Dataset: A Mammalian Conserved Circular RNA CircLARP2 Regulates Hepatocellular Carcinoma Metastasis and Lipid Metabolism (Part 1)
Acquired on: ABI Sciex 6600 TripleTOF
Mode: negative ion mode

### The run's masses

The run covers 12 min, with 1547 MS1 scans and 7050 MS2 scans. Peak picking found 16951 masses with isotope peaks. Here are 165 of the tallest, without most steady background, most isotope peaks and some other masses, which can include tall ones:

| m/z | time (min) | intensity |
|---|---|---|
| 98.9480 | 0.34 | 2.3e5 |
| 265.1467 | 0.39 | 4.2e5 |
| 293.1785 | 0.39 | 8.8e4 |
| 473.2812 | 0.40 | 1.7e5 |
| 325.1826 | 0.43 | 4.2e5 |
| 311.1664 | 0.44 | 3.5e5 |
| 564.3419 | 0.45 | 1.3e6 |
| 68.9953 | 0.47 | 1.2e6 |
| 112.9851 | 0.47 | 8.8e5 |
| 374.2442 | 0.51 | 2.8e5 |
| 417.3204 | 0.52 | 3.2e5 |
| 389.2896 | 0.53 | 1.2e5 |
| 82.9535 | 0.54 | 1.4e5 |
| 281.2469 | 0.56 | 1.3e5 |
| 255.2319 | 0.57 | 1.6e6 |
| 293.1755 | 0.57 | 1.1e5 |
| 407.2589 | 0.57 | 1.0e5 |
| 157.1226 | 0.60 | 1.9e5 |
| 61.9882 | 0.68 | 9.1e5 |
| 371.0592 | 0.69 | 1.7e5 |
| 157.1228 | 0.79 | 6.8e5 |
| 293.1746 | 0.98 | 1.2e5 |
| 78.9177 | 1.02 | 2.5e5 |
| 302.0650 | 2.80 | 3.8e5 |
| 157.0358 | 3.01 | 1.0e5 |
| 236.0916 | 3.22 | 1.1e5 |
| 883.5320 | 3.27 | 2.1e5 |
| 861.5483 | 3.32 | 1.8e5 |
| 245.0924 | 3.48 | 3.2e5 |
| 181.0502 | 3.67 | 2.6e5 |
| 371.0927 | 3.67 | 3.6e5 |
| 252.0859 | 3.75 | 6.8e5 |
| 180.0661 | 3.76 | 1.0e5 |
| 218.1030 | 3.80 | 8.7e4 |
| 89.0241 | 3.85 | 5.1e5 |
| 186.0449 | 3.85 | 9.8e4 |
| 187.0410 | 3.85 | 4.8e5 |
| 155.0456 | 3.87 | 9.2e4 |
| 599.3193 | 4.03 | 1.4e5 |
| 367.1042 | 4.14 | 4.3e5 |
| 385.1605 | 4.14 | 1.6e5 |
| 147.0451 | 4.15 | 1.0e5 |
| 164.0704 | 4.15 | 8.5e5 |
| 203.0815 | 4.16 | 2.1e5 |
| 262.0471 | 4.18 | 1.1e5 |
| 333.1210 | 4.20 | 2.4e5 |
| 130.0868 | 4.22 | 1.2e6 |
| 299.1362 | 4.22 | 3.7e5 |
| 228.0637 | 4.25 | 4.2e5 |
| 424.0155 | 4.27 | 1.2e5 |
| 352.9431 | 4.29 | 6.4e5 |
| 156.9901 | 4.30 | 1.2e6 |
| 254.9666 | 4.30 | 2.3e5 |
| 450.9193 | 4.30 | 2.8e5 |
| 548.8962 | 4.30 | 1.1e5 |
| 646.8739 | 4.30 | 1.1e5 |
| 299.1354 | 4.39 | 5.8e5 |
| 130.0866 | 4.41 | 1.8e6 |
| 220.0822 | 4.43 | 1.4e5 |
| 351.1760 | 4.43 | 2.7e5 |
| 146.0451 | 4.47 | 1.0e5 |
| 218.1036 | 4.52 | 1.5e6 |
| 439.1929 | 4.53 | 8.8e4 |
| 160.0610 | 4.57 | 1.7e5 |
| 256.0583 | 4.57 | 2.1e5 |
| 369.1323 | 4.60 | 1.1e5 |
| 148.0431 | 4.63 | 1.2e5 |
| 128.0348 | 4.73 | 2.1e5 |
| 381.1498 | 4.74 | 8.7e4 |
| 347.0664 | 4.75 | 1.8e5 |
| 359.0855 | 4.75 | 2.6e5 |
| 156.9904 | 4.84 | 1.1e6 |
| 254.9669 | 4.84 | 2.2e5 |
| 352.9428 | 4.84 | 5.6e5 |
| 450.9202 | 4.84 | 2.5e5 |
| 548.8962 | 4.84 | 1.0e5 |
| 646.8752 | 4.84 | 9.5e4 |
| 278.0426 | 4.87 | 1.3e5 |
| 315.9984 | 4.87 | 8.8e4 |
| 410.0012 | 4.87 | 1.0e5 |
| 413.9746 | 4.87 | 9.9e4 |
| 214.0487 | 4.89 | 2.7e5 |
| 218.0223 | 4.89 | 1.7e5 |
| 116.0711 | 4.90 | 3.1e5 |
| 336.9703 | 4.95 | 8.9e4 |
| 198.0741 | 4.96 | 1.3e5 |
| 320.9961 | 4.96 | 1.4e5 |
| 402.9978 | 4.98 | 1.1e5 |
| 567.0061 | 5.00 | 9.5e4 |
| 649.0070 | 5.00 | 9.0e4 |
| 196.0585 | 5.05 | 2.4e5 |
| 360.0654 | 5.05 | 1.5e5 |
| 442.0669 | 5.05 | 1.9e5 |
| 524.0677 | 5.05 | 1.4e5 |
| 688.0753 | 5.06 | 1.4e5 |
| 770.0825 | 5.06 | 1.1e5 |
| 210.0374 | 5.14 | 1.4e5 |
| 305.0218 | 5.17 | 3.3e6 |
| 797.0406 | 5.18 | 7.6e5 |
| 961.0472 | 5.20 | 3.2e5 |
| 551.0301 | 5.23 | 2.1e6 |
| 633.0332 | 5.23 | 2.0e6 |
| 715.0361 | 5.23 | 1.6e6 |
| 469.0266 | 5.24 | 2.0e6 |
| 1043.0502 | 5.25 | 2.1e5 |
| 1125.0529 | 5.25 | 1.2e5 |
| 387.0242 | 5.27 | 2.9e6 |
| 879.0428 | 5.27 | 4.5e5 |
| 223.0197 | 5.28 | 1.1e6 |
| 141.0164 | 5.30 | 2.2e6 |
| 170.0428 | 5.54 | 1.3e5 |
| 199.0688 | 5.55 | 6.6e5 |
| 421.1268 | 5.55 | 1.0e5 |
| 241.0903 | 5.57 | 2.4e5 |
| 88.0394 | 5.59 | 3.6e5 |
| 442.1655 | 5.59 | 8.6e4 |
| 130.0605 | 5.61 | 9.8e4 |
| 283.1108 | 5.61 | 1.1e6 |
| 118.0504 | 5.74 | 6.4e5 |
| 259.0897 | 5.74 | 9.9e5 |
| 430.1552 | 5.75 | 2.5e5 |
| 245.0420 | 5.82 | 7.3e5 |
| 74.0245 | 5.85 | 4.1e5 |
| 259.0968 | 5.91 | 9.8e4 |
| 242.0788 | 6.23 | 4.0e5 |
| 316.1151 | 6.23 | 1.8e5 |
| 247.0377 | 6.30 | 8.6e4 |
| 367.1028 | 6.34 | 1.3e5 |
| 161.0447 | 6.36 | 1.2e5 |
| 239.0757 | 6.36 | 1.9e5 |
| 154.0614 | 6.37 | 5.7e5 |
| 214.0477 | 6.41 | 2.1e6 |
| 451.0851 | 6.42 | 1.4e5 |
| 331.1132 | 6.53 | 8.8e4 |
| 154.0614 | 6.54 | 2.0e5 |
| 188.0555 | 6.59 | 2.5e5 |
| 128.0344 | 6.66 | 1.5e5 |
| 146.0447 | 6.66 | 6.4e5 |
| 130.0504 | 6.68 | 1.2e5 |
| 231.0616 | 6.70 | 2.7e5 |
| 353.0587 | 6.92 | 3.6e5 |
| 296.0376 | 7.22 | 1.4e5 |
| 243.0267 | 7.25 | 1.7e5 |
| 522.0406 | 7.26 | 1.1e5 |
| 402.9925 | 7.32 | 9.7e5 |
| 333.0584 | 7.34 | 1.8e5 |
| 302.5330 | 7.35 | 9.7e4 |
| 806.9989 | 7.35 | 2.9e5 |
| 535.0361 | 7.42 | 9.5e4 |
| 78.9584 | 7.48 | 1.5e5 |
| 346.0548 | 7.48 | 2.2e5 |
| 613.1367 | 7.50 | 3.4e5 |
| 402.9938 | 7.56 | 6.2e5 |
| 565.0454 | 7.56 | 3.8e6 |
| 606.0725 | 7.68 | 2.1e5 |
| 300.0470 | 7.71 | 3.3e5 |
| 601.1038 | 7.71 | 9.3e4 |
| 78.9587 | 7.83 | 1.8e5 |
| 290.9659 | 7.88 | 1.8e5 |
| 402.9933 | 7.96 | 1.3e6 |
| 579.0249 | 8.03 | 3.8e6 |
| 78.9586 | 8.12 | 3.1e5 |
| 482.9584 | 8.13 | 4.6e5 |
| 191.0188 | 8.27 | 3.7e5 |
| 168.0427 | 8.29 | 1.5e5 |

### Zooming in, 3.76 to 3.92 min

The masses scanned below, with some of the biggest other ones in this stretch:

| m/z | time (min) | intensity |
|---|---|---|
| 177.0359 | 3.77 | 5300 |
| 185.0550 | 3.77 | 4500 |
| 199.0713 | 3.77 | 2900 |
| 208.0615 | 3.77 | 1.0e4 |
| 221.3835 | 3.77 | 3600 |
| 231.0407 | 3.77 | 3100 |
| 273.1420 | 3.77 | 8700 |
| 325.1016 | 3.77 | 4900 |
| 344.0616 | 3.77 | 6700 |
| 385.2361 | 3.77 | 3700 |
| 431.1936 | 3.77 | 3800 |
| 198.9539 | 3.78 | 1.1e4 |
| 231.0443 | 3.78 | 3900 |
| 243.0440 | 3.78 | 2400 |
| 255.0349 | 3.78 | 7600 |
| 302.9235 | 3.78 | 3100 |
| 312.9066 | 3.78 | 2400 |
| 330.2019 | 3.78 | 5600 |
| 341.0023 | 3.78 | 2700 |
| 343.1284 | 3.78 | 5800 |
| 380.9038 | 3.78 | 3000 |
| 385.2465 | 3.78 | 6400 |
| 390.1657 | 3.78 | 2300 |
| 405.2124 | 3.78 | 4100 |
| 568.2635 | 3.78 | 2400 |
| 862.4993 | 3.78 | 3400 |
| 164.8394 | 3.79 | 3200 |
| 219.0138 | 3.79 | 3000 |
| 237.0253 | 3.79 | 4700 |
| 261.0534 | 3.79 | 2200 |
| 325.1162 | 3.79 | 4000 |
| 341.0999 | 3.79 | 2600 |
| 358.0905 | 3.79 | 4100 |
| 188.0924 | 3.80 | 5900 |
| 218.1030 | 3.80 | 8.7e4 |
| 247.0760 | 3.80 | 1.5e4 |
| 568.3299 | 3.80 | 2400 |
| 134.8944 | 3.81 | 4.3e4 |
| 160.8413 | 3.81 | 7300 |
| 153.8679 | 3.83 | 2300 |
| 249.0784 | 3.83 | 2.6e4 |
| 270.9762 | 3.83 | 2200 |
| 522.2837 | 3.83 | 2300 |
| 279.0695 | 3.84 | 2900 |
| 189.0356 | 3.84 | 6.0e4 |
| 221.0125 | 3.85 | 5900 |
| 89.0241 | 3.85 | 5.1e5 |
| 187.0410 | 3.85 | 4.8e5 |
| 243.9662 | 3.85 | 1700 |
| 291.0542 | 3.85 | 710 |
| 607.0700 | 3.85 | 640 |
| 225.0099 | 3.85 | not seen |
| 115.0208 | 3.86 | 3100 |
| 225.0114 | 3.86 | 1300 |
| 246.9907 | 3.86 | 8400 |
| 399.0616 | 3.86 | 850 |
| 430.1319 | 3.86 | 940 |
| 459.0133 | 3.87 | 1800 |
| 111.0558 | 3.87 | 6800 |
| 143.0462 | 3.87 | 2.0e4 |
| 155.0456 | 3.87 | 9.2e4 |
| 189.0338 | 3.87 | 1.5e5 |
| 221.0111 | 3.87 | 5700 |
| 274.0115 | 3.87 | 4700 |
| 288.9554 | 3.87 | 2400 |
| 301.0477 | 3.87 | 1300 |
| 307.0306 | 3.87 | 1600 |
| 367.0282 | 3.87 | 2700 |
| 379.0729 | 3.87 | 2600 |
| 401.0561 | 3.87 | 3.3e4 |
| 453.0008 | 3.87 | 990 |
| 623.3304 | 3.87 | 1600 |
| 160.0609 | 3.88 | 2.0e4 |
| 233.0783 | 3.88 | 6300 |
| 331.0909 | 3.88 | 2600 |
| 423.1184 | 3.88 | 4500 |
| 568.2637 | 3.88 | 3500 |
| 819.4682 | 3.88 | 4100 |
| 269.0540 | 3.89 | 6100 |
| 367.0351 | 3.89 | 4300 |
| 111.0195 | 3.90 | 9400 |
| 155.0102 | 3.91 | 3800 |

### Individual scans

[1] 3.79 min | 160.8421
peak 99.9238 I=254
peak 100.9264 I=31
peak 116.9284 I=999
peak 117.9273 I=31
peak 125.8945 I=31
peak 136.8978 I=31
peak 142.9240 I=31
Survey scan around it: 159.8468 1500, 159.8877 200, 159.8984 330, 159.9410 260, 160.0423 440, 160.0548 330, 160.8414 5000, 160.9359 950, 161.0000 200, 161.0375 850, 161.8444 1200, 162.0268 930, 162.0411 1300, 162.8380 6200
Likely inorganic or metal-containing ion. A better scan would help confirm this. (p = 0.78)

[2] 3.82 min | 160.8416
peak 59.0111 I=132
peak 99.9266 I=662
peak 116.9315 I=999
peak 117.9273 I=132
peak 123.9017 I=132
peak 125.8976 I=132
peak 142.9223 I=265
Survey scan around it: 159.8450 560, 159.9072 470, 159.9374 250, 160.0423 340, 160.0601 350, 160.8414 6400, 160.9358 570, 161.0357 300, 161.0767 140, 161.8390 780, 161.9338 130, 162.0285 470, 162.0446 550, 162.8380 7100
Likely inorganic or metal-containing ion. A better scan would help confirm this. (p = 0.77)

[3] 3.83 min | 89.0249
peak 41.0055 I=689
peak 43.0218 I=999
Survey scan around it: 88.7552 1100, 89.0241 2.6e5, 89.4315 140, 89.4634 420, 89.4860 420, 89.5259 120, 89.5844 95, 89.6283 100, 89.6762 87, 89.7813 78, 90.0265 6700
Ion formula C3H5O3-; adduct and structure open. A better scan would help confirm this.

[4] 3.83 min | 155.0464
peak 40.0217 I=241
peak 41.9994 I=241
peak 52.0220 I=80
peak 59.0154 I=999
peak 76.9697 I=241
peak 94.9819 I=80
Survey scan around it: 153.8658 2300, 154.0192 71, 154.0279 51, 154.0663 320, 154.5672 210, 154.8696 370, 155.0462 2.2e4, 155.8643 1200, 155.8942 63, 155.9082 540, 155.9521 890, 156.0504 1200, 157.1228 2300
Ion formula probably C6H7N2O3-. A better scan would help confirm this. Some main peaks are unassigned, so the spectrum may be mixed.

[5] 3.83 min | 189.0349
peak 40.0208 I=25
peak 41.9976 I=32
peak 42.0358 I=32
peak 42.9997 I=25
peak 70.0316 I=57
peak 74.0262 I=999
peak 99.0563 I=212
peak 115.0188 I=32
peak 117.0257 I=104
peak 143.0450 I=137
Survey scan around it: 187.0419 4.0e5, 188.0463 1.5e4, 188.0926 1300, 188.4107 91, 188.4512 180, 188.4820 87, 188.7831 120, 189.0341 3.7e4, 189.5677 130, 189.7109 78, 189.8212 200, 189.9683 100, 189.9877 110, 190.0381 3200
Ranked ion formulas (unconfirmed): C6H9N2O3S-, score 0.39. Fragments with one fitting formula: 99.0563 C4H7N2O-, 74.0262 C2H4NO2-. Commonly read as 74.0262 (glycinate), though other structures fit.

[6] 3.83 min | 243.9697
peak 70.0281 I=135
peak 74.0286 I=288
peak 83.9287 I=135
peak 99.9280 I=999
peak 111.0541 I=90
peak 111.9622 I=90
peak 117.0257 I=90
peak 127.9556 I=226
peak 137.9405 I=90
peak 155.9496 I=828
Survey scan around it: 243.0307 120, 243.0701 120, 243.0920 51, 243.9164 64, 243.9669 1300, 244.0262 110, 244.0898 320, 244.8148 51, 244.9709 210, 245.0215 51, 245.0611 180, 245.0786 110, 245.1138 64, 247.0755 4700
Likely inorganic or metal-containing ion. (p = 0.80)

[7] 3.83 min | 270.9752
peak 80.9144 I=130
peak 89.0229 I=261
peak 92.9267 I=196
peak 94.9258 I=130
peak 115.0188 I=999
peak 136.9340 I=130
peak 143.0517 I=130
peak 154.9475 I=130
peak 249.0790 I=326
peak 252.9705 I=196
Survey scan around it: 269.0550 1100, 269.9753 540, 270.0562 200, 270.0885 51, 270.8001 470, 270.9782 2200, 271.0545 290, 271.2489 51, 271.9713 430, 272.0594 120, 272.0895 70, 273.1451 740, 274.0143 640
No annotation.

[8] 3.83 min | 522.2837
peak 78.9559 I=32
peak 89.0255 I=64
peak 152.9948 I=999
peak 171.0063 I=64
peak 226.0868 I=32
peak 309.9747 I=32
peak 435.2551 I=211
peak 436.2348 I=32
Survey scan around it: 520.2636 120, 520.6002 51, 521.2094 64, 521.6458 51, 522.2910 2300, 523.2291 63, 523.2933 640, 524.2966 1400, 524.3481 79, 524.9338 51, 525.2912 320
Lipid LPS 18:1 (C24H46NO9P, [M-H]-); chains and positions are not fixed. (p = 0.93).
Peaks: 171.0063 = C3H8O6P-; 152.9948 = C3H6O5P-; 89.0255 = C3H5O3-

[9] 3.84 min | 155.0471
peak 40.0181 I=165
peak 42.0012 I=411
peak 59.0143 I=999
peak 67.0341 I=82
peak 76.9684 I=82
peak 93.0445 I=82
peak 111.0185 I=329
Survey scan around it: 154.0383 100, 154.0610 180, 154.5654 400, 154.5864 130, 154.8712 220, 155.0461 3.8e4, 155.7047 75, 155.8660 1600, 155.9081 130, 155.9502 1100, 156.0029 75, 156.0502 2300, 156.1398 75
Ion formula probably C6H7N2O3-. A better scan would help confirm this. (p = 0.72).
Peaks: 111.0185 = C4H3N2O2-; 93.0445 = C5H5N2-; 59.0143 = C2H3O2-; 40.0181 = C2H2N-

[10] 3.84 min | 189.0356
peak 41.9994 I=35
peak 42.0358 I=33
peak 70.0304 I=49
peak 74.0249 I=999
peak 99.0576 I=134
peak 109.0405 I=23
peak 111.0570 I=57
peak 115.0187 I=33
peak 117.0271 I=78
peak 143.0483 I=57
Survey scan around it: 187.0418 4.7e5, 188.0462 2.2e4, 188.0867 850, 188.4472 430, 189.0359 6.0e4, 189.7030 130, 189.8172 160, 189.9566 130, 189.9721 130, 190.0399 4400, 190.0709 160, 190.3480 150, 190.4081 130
Fragments with one fitting formula: 111.0570 C5H7N2O-, 99.0576 C4H7N2O-, 74.0249 C2H4NO2-. Commonly read as 74.0249 (glycinate), though other structures fit.

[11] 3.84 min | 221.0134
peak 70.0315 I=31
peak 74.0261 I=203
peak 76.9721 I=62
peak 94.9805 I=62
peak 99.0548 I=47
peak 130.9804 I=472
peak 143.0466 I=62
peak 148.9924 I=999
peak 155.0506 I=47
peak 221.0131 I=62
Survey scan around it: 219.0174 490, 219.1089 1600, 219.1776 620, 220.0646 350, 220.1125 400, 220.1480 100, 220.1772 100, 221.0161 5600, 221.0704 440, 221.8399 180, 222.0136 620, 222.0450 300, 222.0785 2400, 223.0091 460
Ranked ion formulas (unconfirmed): C8H5N4O2S-, score 0.49.

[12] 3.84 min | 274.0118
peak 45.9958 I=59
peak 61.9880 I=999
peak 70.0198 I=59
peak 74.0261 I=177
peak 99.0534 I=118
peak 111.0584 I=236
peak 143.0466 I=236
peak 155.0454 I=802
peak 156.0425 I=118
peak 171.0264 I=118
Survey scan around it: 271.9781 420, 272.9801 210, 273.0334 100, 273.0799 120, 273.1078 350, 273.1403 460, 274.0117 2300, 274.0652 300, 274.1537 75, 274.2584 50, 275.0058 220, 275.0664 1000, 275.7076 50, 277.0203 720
Fragments with one fitting formula: 74.0261 C2H4NO2-. Commonly read as 74.0261 (glycinate), though other structures fit.

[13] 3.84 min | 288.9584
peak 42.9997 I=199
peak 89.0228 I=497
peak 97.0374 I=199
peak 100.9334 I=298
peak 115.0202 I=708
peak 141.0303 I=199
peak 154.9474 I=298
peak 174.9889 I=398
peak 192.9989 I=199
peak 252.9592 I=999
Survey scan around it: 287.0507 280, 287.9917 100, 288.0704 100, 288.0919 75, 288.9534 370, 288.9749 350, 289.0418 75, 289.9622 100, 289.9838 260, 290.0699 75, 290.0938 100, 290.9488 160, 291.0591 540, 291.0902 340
Unassigned.

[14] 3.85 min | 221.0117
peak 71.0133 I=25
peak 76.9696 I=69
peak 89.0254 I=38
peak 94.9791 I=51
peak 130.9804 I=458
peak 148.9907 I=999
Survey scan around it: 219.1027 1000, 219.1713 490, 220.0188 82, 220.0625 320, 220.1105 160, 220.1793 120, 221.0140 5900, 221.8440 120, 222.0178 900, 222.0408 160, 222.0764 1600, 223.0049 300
Likely metal adduct ion. (p = 0.58)

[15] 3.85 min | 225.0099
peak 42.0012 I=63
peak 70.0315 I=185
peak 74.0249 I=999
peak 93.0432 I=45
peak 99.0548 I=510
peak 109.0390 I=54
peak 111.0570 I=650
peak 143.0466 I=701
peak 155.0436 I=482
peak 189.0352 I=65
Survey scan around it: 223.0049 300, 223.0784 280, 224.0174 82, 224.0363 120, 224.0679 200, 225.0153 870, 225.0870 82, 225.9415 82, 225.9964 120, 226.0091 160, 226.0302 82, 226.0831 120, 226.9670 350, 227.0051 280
Unassigned.

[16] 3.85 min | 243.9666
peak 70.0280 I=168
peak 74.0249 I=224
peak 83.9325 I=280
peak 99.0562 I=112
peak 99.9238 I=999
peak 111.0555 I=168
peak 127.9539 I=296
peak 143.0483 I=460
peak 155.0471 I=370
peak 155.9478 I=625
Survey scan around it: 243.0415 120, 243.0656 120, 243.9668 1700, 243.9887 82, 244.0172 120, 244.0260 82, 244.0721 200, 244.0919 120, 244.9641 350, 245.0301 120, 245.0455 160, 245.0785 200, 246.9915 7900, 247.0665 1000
Likely inorganic or metal-containing ion. A better scan would help confirm this. (p = 0.78)

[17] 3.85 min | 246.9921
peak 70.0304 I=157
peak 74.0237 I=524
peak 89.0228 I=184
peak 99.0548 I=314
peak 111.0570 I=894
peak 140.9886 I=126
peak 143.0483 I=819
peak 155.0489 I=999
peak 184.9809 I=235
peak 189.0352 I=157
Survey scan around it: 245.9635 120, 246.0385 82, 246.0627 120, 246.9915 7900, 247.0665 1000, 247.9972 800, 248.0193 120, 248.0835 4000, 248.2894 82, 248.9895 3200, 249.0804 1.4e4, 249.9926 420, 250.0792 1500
Not annotated.

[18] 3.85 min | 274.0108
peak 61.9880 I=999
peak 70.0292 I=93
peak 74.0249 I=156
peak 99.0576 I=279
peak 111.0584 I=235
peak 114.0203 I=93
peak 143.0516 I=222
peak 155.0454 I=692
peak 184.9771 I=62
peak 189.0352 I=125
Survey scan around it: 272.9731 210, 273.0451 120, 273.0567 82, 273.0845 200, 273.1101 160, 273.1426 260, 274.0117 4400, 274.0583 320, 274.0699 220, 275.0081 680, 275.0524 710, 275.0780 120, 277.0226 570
Fragments with one fitting formula: 114.0203 C4H4NO3-, 74.0249 C2H4NO2-, 70.0292 C3H4NO-. Commonly read as 74.0249 (glycinate), though other structures fit.

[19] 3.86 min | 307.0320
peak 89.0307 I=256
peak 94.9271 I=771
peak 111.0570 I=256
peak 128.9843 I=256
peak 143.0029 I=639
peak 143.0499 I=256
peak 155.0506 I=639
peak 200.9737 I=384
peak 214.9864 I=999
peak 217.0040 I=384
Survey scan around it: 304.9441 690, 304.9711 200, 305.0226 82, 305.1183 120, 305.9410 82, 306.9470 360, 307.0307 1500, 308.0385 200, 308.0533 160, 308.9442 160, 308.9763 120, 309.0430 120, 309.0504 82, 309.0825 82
Fragments with one fitting formula: 111.0570 C5H7N2O-.

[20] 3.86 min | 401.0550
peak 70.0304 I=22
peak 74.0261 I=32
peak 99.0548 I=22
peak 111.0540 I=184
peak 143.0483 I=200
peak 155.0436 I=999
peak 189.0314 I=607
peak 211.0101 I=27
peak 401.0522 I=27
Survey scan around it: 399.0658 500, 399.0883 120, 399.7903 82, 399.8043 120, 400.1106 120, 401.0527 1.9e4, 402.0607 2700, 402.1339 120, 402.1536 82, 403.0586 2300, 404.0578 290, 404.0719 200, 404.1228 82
Ion formula probably C23H14O5P-. Possibly formed in the source. Some main peaks are unassigned, so the spectrum may be mixed.

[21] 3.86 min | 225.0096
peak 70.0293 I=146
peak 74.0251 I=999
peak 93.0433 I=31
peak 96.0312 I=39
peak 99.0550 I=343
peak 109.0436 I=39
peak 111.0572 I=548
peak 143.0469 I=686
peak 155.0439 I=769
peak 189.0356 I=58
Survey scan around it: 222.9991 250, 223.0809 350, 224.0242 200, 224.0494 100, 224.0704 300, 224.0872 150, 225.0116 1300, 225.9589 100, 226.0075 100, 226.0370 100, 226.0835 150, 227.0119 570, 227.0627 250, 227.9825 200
Fragments with one fitting formula: 70.0293 C3H4NO-.

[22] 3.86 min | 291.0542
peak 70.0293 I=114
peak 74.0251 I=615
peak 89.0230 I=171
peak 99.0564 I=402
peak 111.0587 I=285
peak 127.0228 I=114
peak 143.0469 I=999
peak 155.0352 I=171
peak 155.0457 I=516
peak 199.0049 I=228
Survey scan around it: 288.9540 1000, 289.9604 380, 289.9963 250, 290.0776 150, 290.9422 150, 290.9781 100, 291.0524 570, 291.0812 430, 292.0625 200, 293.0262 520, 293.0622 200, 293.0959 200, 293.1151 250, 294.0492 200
Fragments with one fitting formula: 99.0564 C4H7N2O-, 89.0230 C3H5O3-, 74.0251 C2H4NO2-, 70.0293 C3H4NO-. Commonly read as 89.0230 (lactate), 74.0251 (glycinate), though other structures fit. The spectrum may be mixed.

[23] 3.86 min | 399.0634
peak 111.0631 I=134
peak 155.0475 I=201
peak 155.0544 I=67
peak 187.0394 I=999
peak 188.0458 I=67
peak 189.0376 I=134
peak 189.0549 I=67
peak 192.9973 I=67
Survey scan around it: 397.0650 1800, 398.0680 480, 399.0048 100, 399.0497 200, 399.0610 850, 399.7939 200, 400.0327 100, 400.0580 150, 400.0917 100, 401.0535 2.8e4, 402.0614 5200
Ranked ion formulas (unconfirmed): C17H14F3N2O4S-, score 0.09.

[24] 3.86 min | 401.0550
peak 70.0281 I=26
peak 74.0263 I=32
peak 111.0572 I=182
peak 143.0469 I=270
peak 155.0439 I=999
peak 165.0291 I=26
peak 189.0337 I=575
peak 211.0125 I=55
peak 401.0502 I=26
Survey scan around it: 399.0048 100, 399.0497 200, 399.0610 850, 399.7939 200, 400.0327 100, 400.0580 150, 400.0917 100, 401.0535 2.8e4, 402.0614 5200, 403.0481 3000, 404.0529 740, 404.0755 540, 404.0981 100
Ion formula probably C23H14O5P-. Possibly formed in the source.

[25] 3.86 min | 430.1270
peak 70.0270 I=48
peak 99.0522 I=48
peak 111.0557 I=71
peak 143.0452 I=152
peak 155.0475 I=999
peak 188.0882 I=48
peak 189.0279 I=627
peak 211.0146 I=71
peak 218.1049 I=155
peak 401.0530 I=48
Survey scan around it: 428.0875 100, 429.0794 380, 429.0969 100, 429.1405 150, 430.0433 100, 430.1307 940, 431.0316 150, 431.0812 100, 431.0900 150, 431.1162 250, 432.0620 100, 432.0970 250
Ranked ion formulas (unconfirmed): C17H24N3O8S-, score 0.08. Fragments with one fitting formula: 143.0452 C5H7N2O3-.

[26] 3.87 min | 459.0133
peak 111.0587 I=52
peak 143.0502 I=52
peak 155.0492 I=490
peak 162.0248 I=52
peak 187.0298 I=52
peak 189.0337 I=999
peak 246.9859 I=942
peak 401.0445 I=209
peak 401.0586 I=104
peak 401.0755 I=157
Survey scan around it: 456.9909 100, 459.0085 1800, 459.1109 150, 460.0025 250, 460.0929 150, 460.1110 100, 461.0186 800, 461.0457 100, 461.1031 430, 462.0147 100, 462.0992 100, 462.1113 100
Ranked ion formulas (unconfirmed): C16H15N2O10S2-, score 0.10.

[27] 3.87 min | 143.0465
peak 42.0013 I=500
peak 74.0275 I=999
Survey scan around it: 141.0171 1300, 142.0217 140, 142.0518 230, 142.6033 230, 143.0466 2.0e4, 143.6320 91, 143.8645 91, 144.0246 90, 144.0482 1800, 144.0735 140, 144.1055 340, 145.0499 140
Ion formula probably C5H7N2O3-. Possibly formed in the source. Some main peaks are unassigned, so the spectrum may be mixed.

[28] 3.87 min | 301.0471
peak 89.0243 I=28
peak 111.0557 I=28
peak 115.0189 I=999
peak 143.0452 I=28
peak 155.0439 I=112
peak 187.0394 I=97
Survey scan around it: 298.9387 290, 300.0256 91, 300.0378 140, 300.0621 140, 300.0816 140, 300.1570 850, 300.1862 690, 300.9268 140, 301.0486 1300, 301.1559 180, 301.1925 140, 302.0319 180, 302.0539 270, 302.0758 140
Ranked ion formulas (unconfirmed): C14H9N2O6-, score 0.32.

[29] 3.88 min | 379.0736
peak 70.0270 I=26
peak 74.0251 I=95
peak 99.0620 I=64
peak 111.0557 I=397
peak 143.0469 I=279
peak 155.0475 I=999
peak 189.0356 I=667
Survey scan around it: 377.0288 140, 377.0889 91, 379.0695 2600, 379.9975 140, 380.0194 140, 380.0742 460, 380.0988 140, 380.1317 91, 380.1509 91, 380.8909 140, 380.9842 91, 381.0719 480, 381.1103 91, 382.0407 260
Ion formula C12H19N4O6S2-; adduct and structure open. (p = 0.95). Likely class: Carboxylic acids and derivatives.
Peaks: 155.0475 = C6H7N2O3-; 143.0469 = C5H7N2O3-; 111.0557 = C5H7N2O-; 74.0251 = C2H4NO2-

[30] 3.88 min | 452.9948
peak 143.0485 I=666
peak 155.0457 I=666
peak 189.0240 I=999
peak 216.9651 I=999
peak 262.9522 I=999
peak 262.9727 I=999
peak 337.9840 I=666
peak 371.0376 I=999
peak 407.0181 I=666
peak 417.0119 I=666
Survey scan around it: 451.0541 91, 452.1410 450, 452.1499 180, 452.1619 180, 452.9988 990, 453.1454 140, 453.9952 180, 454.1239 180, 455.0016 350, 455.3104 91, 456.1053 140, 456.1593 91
[M-H]- of C18H15ClN2O6S2; best candidate, uncertain: Sitaxsentan, Cc1cc2c(cc1CC(=O)c1sccc1S(=O)(=O)Nc1onc(C)c1Cl)OCO2. (p = 0.66). Likely class: Benzodioxoles. A better scan would help confirm this.
Peaks: 155.0457 = C6H7N2O3-
Structure candidates for C18H15ClN2O6S2 [M-H]-, most likely first: Sitaxsentan, Cc1cc2c(cc1CC(=O)c1sccc1S(=O)(=O)Nc1onc(C)c1Cl)OCO2 66%; not listed 34%

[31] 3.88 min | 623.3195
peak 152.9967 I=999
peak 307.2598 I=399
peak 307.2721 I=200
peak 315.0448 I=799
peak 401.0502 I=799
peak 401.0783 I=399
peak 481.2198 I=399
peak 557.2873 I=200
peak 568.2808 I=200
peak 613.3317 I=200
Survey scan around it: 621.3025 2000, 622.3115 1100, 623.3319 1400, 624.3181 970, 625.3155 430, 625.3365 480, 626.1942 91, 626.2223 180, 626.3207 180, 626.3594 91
Probably LPI 20:2, C29H53O12P, as [M-H]-.

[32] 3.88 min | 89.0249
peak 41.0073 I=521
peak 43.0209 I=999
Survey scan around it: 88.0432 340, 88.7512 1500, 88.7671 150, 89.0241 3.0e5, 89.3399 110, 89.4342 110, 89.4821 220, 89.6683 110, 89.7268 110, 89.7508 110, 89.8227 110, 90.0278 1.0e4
Ion formula C3H5O3-; adduct and structure open. A better scan would help confirm this.

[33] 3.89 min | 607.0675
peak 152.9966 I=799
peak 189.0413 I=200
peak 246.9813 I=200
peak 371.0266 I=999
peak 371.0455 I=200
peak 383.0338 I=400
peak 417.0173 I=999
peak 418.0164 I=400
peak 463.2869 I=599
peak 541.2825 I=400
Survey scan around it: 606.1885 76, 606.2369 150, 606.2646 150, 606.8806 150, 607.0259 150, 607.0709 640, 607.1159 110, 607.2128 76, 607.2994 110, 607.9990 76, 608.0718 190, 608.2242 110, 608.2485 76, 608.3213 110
Ranked ion formulas (unconfirmed): C22H24O18P-, score 0.32.

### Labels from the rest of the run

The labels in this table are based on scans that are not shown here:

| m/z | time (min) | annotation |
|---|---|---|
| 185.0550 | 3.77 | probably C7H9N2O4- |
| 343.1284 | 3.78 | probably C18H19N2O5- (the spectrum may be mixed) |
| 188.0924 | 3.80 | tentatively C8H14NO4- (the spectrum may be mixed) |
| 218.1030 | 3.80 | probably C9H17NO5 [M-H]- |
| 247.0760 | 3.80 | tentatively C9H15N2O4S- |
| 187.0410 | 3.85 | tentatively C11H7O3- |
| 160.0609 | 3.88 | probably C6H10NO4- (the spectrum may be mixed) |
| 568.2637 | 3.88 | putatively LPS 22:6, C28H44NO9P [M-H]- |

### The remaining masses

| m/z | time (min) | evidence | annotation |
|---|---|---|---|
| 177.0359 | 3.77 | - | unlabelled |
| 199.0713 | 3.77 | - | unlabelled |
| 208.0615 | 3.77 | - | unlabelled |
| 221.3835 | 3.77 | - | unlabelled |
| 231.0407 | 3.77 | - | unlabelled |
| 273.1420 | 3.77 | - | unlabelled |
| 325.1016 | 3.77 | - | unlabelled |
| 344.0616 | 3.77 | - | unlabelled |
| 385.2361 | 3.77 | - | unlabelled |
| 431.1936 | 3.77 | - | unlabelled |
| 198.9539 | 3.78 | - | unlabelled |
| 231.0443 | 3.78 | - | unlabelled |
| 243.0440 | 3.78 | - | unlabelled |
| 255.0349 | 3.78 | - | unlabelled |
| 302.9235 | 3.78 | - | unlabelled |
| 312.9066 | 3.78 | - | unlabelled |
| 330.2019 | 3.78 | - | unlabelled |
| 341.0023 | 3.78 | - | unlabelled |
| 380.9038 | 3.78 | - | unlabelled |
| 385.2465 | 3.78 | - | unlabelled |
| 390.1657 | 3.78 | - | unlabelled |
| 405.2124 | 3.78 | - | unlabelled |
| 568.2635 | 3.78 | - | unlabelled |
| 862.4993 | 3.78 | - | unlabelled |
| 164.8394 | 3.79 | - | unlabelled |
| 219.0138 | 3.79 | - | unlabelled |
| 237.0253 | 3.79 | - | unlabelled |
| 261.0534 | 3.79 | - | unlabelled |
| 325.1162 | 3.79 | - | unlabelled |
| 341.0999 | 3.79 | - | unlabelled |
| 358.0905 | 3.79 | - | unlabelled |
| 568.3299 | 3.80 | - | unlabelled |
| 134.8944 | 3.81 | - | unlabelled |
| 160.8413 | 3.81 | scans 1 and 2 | probably an inorganic or metal-containing ion |
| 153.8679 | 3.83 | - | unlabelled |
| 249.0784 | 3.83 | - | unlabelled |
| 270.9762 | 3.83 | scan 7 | unlabelled |
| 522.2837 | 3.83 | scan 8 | LPS 18:1, C24H46NO9P [M-H]- |
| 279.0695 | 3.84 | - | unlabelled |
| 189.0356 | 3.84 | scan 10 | unlabelled |
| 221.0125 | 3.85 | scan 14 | probably a metal adduct ion |
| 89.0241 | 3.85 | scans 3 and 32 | probably C3H5O3- |
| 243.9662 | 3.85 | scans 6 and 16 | probably an inorganic or metal-containing ion |
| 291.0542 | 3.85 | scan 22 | unlabelled |
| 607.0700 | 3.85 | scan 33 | unlabelled |
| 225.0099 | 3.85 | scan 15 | unlabelled |
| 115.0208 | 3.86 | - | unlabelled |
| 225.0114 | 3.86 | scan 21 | unlabelled |
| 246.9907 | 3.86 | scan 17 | unlabelled |
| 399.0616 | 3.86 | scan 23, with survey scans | probably an isotope peak of 397.0658 |
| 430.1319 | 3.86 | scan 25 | unlabelled |
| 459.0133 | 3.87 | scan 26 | unlabelled |
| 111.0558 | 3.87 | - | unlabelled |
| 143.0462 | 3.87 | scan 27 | tentatively C5H7N2O3- (the spectrum may be mixed) |
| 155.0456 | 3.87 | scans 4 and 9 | tentatively C6H7N2O3- (the spectrum may be mixed) |
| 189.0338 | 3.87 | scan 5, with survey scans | probably an isotope peak of 187.0410 |
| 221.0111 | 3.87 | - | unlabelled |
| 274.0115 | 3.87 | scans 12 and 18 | unlabelled |
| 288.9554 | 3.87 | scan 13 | unlabelled |
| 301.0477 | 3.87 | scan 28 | unlabelled |
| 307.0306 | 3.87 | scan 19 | unlabelled |
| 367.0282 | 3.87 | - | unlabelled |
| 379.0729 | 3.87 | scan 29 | C12H19N4O6S2- |
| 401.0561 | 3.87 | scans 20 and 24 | tentatively C23H14O5P- (the spectrum may be mixed) |
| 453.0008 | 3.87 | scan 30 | tentatively Sitaxsentan, C18H15ClN2O6S2 [M-H]- |
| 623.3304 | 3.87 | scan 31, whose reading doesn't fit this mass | unlabelled |
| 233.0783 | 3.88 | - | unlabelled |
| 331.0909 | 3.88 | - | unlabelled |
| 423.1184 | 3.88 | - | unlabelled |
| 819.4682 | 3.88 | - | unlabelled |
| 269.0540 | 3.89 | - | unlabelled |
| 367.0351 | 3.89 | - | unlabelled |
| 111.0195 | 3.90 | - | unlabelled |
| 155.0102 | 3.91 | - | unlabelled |